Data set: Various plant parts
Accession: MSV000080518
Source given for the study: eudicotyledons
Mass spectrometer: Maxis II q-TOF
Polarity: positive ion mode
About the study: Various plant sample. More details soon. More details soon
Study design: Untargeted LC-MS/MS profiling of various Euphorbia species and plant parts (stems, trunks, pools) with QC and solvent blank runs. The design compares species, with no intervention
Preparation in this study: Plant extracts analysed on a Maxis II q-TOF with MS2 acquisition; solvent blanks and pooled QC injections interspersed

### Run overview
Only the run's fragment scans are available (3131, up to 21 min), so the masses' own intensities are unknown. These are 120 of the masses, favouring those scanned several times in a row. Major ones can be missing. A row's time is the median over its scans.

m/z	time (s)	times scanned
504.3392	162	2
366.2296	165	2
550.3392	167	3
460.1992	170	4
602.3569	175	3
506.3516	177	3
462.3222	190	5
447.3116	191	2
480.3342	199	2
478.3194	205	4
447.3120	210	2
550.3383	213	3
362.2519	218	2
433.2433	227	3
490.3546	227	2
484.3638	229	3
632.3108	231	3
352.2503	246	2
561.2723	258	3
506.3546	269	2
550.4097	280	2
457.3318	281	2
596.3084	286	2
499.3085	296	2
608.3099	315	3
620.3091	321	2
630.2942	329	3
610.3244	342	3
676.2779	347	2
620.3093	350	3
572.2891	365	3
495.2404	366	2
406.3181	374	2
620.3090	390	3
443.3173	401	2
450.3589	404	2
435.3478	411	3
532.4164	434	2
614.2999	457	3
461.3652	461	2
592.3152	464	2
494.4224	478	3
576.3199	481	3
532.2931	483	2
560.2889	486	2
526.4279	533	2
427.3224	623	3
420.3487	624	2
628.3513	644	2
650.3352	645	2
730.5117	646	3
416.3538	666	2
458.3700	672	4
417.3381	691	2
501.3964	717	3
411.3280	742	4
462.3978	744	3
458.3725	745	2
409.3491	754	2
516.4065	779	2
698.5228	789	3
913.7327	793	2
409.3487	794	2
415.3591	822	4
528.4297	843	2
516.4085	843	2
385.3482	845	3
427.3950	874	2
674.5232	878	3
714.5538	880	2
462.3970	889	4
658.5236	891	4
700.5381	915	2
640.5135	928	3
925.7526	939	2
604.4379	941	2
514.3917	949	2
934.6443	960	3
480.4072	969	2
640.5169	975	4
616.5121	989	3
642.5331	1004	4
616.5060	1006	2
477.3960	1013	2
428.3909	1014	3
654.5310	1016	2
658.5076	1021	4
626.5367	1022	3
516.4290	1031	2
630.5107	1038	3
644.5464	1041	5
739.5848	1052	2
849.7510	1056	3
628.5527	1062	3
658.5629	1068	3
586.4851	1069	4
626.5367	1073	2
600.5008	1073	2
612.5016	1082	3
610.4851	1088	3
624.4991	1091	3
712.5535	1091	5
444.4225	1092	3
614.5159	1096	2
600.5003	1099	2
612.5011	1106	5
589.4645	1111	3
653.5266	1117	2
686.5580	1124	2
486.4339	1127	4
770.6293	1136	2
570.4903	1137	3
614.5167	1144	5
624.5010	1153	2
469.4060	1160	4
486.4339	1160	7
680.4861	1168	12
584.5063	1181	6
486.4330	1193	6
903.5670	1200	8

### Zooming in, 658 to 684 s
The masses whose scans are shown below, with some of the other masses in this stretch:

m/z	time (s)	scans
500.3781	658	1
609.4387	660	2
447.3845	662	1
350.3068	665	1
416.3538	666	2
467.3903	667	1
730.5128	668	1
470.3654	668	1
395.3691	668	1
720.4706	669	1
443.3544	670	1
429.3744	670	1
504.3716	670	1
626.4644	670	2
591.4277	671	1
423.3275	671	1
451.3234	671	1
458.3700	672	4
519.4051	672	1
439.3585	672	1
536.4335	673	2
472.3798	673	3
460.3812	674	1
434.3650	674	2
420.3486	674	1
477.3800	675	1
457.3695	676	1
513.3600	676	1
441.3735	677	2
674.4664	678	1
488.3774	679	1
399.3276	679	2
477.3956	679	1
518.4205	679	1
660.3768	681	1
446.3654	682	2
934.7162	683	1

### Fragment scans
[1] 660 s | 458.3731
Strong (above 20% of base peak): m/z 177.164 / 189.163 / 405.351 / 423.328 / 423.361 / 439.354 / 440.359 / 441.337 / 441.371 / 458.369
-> Best ion formula, uncertain: C30H49O3+. The selected precursor is its M+1 isotope peak.

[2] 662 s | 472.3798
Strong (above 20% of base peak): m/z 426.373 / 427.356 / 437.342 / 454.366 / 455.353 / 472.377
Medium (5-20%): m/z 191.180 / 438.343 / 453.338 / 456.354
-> Composition C30H50NO3+; not identified further.
Assigned peaks: 426.373 C29H48NO+ loss of CH2O2; 427.356 C29H47O2+ loss of CH3NO; 437.342 C30H45O2+ loss of H2O + NH3; 454.366 C30H48NO2+ loss of H2O; 455.353 C30H47O3+ loss of NH3; 472.377 C30H50NO3+ precursor

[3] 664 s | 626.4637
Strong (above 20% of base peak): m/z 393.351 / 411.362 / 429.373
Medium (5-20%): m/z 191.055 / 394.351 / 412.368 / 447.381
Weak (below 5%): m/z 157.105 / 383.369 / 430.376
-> C35H64NO8+; most likely C35H60O8 as [M+NH4]+. No structure assigned. Some main peaks are unassigned, so the spectrum may be mixed.

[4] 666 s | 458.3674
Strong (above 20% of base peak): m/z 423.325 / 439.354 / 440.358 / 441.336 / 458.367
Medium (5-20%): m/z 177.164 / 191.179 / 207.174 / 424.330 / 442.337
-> C29H48NO3+; most likely C29H44O3 as [M+NH4]+. No structure assigned. A better scan would help confirm this.
Assigned peaks: 177.164 C13H21+; 207.174 C14H23O+; 423.325 C29H43O2+ loss of H2O + NH3; 441.336 C29H45O3+ loss of NH3; 458.367 C29H48NO3+ precursor

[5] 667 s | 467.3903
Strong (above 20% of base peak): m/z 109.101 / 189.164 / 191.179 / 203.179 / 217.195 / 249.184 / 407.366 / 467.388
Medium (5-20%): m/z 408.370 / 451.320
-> Composition C32H51O2+; not identified further. Class: Prenol lipids.
Assigned peaks: 109.101 C8H13+; 217.195 C16H25+; 249.184 C16H25O2+; 407.366 C30H47+ loss of C2H4O2; 467.388 C32H51O2+ precursor

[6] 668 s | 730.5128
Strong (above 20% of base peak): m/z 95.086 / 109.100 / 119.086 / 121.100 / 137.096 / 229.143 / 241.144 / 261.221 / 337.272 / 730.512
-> Best ion formula, uncertain: C39H72NO11+. The call may need more than this one scan.
Assigned peaks: 95.086 C7H11+; 109.100 C8H13+; 119.086 C9H11+; 137.096 C9H13O+; 229.143 C12H21O4+; 241.144 C13H21O4+; 261.221 C18H29O+; 337.272 C21H37O3+; 730.512 C39H72NO11+ precursor

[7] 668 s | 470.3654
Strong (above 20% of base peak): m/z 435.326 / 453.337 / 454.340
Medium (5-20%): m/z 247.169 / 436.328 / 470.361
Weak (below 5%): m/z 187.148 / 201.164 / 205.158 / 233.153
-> Composition C30H48NO3+; not identified further.
Assigned peaks: 187.148 C14H19+; 233.153 C15H21O2+; 247.169 C16H23O2+; 435.326 C30H43O2+ loss of H2O + NH3; 453.337 C30H45O3+ loss of NH3; 470.361 C30H48NO3+ precursor

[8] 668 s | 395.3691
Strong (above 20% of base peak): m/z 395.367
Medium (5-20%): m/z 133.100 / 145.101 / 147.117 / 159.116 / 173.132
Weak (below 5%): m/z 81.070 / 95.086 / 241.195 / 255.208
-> Best ion formula, uncertain: C29H47+.
Ranked candidates: 0.19 Ikshusterol, CCC(CCC(C)C1CCC2C3C(O)C=C4CC(O)CCC4(C)C3CCC12C)C(C)C as [M+H-2H2O]+; 0.04 Stigmast-4-ene-3,6-diol, CCC(CCC(C)C1CCC2C3CC(O)C4=CC(O)CCC4(C)C3CCC12C)C(C)C as [M+H-2H2O]+; 0.04 CCC(CCC(C)C1CCC2C3C=CC4=CC=CCC4(C)C3CCC12C)C(C)C as [M+H]+; 0.73 something else
Assigned peaks: 81.070 C6H9+; 95.086 C7H11+; 145.101 C11H13+; 147.117 C11H15+; 159.116 C12H15+; 173.132 C13H17+; 241.195 C18H25+; 395.367 C29H47+ precursor

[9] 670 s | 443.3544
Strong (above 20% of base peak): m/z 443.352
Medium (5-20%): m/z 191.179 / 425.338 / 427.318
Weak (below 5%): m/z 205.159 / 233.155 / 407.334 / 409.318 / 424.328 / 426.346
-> C29H47O3+; most likely C29H46O3 as [M+H]+. No structure assigned.

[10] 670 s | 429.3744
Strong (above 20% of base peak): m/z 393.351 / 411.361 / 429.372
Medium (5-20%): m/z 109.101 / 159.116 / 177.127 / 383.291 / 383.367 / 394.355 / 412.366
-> Composition C29H49O2+; not identified further.
Assigned peaks: 109.101 C8H13+; 159.116 C12H15+; 177.127 C12H17O+; 383.367 C28H47+ loss of CH2O2; 393.351 C29H45+ loss of 2 H2O; 411.361 C29H47O+ loss of H2O; 429.372 C29H49O2+ precursor

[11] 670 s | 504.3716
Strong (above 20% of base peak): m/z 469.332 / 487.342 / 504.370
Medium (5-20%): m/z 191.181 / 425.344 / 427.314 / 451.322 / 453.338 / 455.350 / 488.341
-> C30H50NO5+; most likely C30H46O5 as [M+NH4]+. No structure assigned.
Assigned peaks: 425.344 C29H45O2+ loss of CH5NO3; 451.322 C30H43O3+ loss of 2 H2O + NH3; 469.332 C30H45O4+ loss of H2O + NH3; 487.342 C30H47O5+ loss of NH3; 504.370 C30H50NO5+ precursor

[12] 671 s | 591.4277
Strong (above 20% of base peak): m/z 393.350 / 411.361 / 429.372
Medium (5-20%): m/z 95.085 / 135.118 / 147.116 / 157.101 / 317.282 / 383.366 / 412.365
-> Elutes with scan 3, and together they fit one molecule, C35H60O8, as [M+NH4]+ there and [M+H-H2O]+ here. So this ion is probably C35H59O7+.
Assigned peaks: 95.085 C7H11+; 147.116 C11H15+; 157.101 C12H13+; 317.282 C22H37O+; 383.366 C28H47+; 393.350 C29H45+; 411.361 C29H47O+; 429.372 C29H49O2+

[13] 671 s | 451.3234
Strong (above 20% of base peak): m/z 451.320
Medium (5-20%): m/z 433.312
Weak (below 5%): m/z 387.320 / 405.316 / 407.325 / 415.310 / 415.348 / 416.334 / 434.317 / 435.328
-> Composition C30H43O3+; not identified further.

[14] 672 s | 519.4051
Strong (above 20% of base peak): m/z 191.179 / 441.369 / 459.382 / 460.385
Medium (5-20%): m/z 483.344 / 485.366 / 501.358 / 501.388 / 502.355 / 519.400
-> Composition C32H55O5+; not identified further.
Assigned peaks: 459.382 C30H51O3+ loss of C2H4O2; 519.400 C32H55O5+ precursor

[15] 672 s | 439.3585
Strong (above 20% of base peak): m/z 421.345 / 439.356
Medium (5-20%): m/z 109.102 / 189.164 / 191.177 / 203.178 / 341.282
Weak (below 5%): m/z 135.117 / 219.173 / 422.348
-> Composition C30H47O2+; not identified further.
Assigned peaks: 109.102 C8H13+; 341.282 C24H37O+ loss of C6H10O; 421.345 C30H45O+ loss of H2O; 439.356 C30H47O2+ precursor

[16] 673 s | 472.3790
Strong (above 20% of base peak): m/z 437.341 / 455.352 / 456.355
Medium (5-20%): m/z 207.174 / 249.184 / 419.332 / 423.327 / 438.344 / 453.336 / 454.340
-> C30H50NO3+; most likely C30H46O3 as [M+NH4]+. No structure assigned.
Assigned peaks: 207.174 C14H23O+; 249.184 C16H25O2+; 419.332 C30H43O+ loss of 2 H2O + NH3; 423.327 C29H43O2+; 437.341 C30H45O2+ loss of H2O + NH3; 455.352 C30H47O3+ loss of NH3

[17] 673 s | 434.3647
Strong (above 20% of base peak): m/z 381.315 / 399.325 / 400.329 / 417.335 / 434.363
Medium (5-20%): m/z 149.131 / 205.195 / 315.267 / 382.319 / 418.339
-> Composition C27H48NO3+; not identified further.
Assigned peaks: 205.195 C15H25+; 315.267 C22H35O+; 381.315 C27H41O+ loss of 2 H2O + NH3; 399.325 C27H43O2+ loss of H2O + NH3; 417.335 C27H45O3+ loss of NH3; 434.363 C27H48NO3+ precursor

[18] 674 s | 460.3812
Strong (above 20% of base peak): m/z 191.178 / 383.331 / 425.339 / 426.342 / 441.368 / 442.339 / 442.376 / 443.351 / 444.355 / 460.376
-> Best ion formula, uncertain: C29H50NO3+. Another ion of the same compound would help confirm this.
Assigned peaks: 383.331 C27H43O+ loss of C2H7NO2; 425.339 C29H45O2+ loss of H2O + NH3; 443.351 C29H47O3+ loss of NH3; 460.376 C29H50NO3+ precursor

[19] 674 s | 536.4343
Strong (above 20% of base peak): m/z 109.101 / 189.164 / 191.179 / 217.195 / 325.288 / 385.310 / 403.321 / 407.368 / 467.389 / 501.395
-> Composition C32H58NO5+; not identified further. Class: Prenol lipids.
Assigned peaks: 109.101 C8H13+; 217.195 C16H25+; 403.321 C26H43O3+; 407.368 C30H47+; 501.395 C32H53O4+ loss of H2O + NH3

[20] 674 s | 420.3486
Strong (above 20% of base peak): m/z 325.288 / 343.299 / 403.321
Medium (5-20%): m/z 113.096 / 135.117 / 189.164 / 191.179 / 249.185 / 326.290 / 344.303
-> Composition C26H46NO3+; not identified further.
Assigned peaks: 113.096 C7H13O+; 249.185 C16H25O2+; 325.288 C24H37+; 343.299 C24H39O+ loss of C2H7NO2; 403.321 C26H43O3+ loss of NH3

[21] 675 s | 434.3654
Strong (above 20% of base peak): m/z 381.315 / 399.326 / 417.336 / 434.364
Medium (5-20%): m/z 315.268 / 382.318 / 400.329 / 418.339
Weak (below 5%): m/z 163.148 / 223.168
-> Composition C27H48NO3+; not identified further.
Assigned peaks: 223.168 C14H23O2+; 315.268 C22H35O+; 381.315 C27H41O+ loss of 2 H2O + NH3; 399.326 C27H43O2+ loss of H2O + NH3; 417.336 C27H45O3+ loss of NH3; 434.364 C27H48NO3+ precursor

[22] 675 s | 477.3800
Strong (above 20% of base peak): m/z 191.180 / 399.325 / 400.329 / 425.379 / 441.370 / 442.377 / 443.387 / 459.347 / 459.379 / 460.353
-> Neutral losses: NH3 to 460.353. No formula scored well. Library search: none.

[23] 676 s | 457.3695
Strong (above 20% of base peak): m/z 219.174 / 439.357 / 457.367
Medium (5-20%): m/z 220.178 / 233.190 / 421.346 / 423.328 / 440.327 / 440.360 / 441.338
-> Composition C30H49O3+; not identified further.
Assigned peaks: 219.174 C15H23O+; 233.190 C16H25O+; 421.346 C30H45O+ loss of 2 H2O; 423.328 C29H43O2+; 439.357 C30H47O2+ loss of H2O; 441.338 C29H45O3+ loss of CH4; 457.367 C30H49O3+ precursor

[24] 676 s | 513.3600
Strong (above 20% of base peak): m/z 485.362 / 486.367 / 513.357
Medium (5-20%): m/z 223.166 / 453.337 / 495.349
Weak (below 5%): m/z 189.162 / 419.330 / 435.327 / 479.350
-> Best ion formula, uncertain: C32H49O5+.
Assigned peaks: 435.327 C30H43O2+ loss of C2H6O3; 453.337 C30H45O3+ loss of C2H4O2; 485.362 C31H49O4+ loss of CO; 495.349 C32H47O4+ loss of H2O; 513.357 C32H49O5+ precursor

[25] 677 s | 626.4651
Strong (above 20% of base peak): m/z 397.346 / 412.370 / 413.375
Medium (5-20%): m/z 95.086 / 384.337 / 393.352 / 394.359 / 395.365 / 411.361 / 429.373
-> C35H64NO8+; most likely C35H60O8 as [M+NH4]+. No structure assigned.
Assigned peaks: 95.086 C7H11+; 412.370 C29H48O+•; 429.373 C29H49O2+

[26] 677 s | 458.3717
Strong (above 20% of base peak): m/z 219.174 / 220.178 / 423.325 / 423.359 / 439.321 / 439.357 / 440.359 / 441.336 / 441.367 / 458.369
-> C30H49O3+; most likely C30H48O3 as [M+H]+. No structure assigned. The selected precursor is its M+1 isotope peak.

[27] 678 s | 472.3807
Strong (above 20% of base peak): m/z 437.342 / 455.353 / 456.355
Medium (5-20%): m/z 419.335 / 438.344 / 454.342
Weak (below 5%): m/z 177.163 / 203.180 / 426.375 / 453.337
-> Composition C30H50NO3+; not identified further.
Assigned peaks: 437.342 C30H45O2+ loss of H2O + NH3; 454.342 C30H46O3+•; 455.353 C30H47O3+ loss of NH3

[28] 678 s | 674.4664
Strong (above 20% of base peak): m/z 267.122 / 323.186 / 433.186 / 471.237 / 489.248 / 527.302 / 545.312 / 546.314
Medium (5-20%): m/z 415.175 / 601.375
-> Tentatively CC(C)(C)c1cc(CCC(=O)OCC(CO)(CO)COC(=O)CCc2cc(C(C)(C)C)c(O)c(C(C)(C)C)c2)cc(C(C)(C)C)c1O or a related isomer (C39H60O8, [M+NH4]+). Class: Benzene and substituted derivatives.
Ranked candidates for C39H60O8 [M+NH4]+: 0.43 CC(C)(C)c1cc(CCC(=O)OCC(CO)(CO)COC(=O)CCc2cc(C(C)(C)C)c(O)c(C(C)(C)C)c2)cc(C(C)(C)C)c1O; 0.57 something else
Assigned peaks: 267.122 C14H19O5+; 323.186 C18H27O5+; 433.186 C23H29O8+; 489.248 C27H37O8+; 545.312 C31H45O8+; 601.375 C35H53O8+ loss of C4H11N

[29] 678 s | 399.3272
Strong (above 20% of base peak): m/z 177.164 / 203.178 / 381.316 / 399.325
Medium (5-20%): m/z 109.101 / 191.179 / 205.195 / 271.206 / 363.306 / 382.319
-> Composition C27H43O2+; not identified further.
Assigned peaks: 109.101 C8H13+; 177.164 C13H21+; 205.195 C15H25+; 271.206 C19H27O+; 363.306 C27H39+ loss of 2 H2O; 381.316 C27H41O+ loss of H2O; 399.325 C27H43O2+ precursor

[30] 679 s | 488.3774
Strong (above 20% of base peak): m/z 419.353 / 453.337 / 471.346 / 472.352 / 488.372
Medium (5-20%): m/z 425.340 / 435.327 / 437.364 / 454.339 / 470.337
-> C30H50NO4+; most likely C30H46O4 as [M+NH4]+. No structure assigned.
Assigned peaks: 419.353 C27H47O3+ loss of C3H3NO; 425.340 C29H45O2+ loss of CH5NO2; 435.327 C30H43O2+ loss of 2 H2O + NH3; 453.337 C30H45O3+ loss of H2O + NH3; 471.346 C30H47O4+ loss of NH3; 488.372 C30H50NO4+ precursor

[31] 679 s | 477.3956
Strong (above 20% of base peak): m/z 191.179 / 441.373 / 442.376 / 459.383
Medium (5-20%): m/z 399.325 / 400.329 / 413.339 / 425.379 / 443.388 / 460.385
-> The ion is best explained as C30H53O4+.
Assigned peaks: 399.325 C27H43O2+; 413.339 C28H45O2+; 441.373 C30H49O2+ loss of 2 H2O; 459.383 C30H51O3+ loss of H2O

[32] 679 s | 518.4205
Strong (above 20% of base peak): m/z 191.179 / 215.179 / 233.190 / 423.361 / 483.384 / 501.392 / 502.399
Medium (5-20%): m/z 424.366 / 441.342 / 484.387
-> C32H56NO4+; most likely C32H52O4 as [M+NH4]+. No structure assigned.
Assigned peaks: 215.179 C16H23+; 233.190 C16H25O+; 423.361 C30H47O+; 483.384 C32H51O3+ loss of H2O + NH3; 501.392 C32H53O4+ loss of NH3; 502.399 C32H54O4+•

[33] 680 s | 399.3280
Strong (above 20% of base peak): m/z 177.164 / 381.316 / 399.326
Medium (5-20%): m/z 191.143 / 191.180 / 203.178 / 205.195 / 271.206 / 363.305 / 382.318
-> Composition C27H43O2+; not identified further.
Assigned peaks: 177.164 C13H21+; 191.143 C13H19O+; 205.195 C15H25+; 271.206 C19H27O+; 363.305 C27H39+ loss of 2 H2O; 381.316 C27H41O+ loss of H2O; 399.326 C27H43O2+ precursor

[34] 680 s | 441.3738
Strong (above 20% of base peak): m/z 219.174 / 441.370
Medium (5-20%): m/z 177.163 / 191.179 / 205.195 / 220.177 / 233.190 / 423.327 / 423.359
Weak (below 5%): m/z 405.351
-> C30H49O2+; most likely C30H48O2 as [M+H]+. No structure assigned.
Assigned peaks: 177.163 C13H21+; 205.195 C15H25+; 219.174 C15H23O+; 233.190 C16H25O+; 405.351 C30H45+ loss of 2 H2O; 441.370 C30H49O2+ precursor

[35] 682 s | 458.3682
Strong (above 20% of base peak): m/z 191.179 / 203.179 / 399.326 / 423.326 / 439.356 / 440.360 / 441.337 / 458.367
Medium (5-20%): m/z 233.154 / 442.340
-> No formula scored well. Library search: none.

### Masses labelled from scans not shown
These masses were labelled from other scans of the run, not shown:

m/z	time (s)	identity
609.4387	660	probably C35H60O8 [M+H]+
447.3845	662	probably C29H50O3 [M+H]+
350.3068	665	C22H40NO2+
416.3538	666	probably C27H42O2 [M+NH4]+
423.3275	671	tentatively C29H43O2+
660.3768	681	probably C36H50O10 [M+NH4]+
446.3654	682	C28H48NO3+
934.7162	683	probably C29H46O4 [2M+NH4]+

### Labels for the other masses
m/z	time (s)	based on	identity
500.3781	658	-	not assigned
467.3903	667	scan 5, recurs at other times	C32H51O2+ (perhaps background, or a peak's tail)
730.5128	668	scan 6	tentatively C39H72NO11+
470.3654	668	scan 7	C30H48NO3+
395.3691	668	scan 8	tentatively C29H47+
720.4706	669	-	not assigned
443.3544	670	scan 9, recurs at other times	probably C29H46O3 [M+H]+ (perhaps background, or a peak's tail)
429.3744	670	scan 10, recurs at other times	C29H49O2+ (perhaps background, or a peak's tail)
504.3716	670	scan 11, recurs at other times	probably C30H46O5 [M+NH4]+ (perhaps background, or a peak's tail)
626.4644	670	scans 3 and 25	probably C35H60O8 [M+NH4]+ (the spectrum may be mixed)
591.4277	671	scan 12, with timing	probably [M+H-H2O]+ of the molecule that gives 626.4644 (C35H60O8)
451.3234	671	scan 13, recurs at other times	probably C30H43O3+ (perhaps background, or a peak's tail)
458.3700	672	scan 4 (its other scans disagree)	probably C29H44O3 [M+NH4]+
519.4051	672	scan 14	C32H55O5+
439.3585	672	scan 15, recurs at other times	C30H47O2+ (perhaps background, or a peak's tail)
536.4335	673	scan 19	C32H58NO5+
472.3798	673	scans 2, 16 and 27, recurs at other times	probably C30H46O3 [M+NH4]+ (perhaps background, or a peak's tail)
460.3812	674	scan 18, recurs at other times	tentatively C29H50NO3+ (perhaps background, or a peak's tail)
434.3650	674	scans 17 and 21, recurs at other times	C27H48NO3+ (perhaps background, or a peak's tail)
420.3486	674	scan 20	C26H46NO3+
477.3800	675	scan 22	not assigned
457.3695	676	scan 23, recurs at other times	C30H49O3+ (perhaps background, or a peak's tail)
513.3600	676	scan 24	tentatively C32H49O5+
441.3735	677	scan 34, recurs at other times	probably C30H48O2 [M+H]+ (perhaps background, or a peak's tail)
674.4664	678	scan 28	tentatively CC(C)(C)c1cc(CCC(=O)OCC(CO)(CO)COC(=O)CCc2cc(C(C)(C)C)c(O)c(C(C)(C)C)c2)cc(C(C)(C)C)c1O or an isomer, C39H60O8 [M+NH4]+, usually a lab contaminant
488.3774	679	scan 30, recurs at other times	probably C30H46O4 [M+NH4]+ (perhaps background, or a peak's tail)
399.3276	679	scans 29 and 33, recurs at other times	C27H43O2+ (perhaps background, or a peak's tail)
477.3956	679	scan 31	C30H53O4+
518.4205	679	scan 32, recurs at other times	probably C32H52O4 [M+NH4]+ (perhaps background, or a peak's tail)

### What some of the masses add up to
- At 670 s, 2 masses probably come from one molecule, C35H60O8: 626.4644 [M+NH4]+ and 591.4277 [M+H-H2O]+.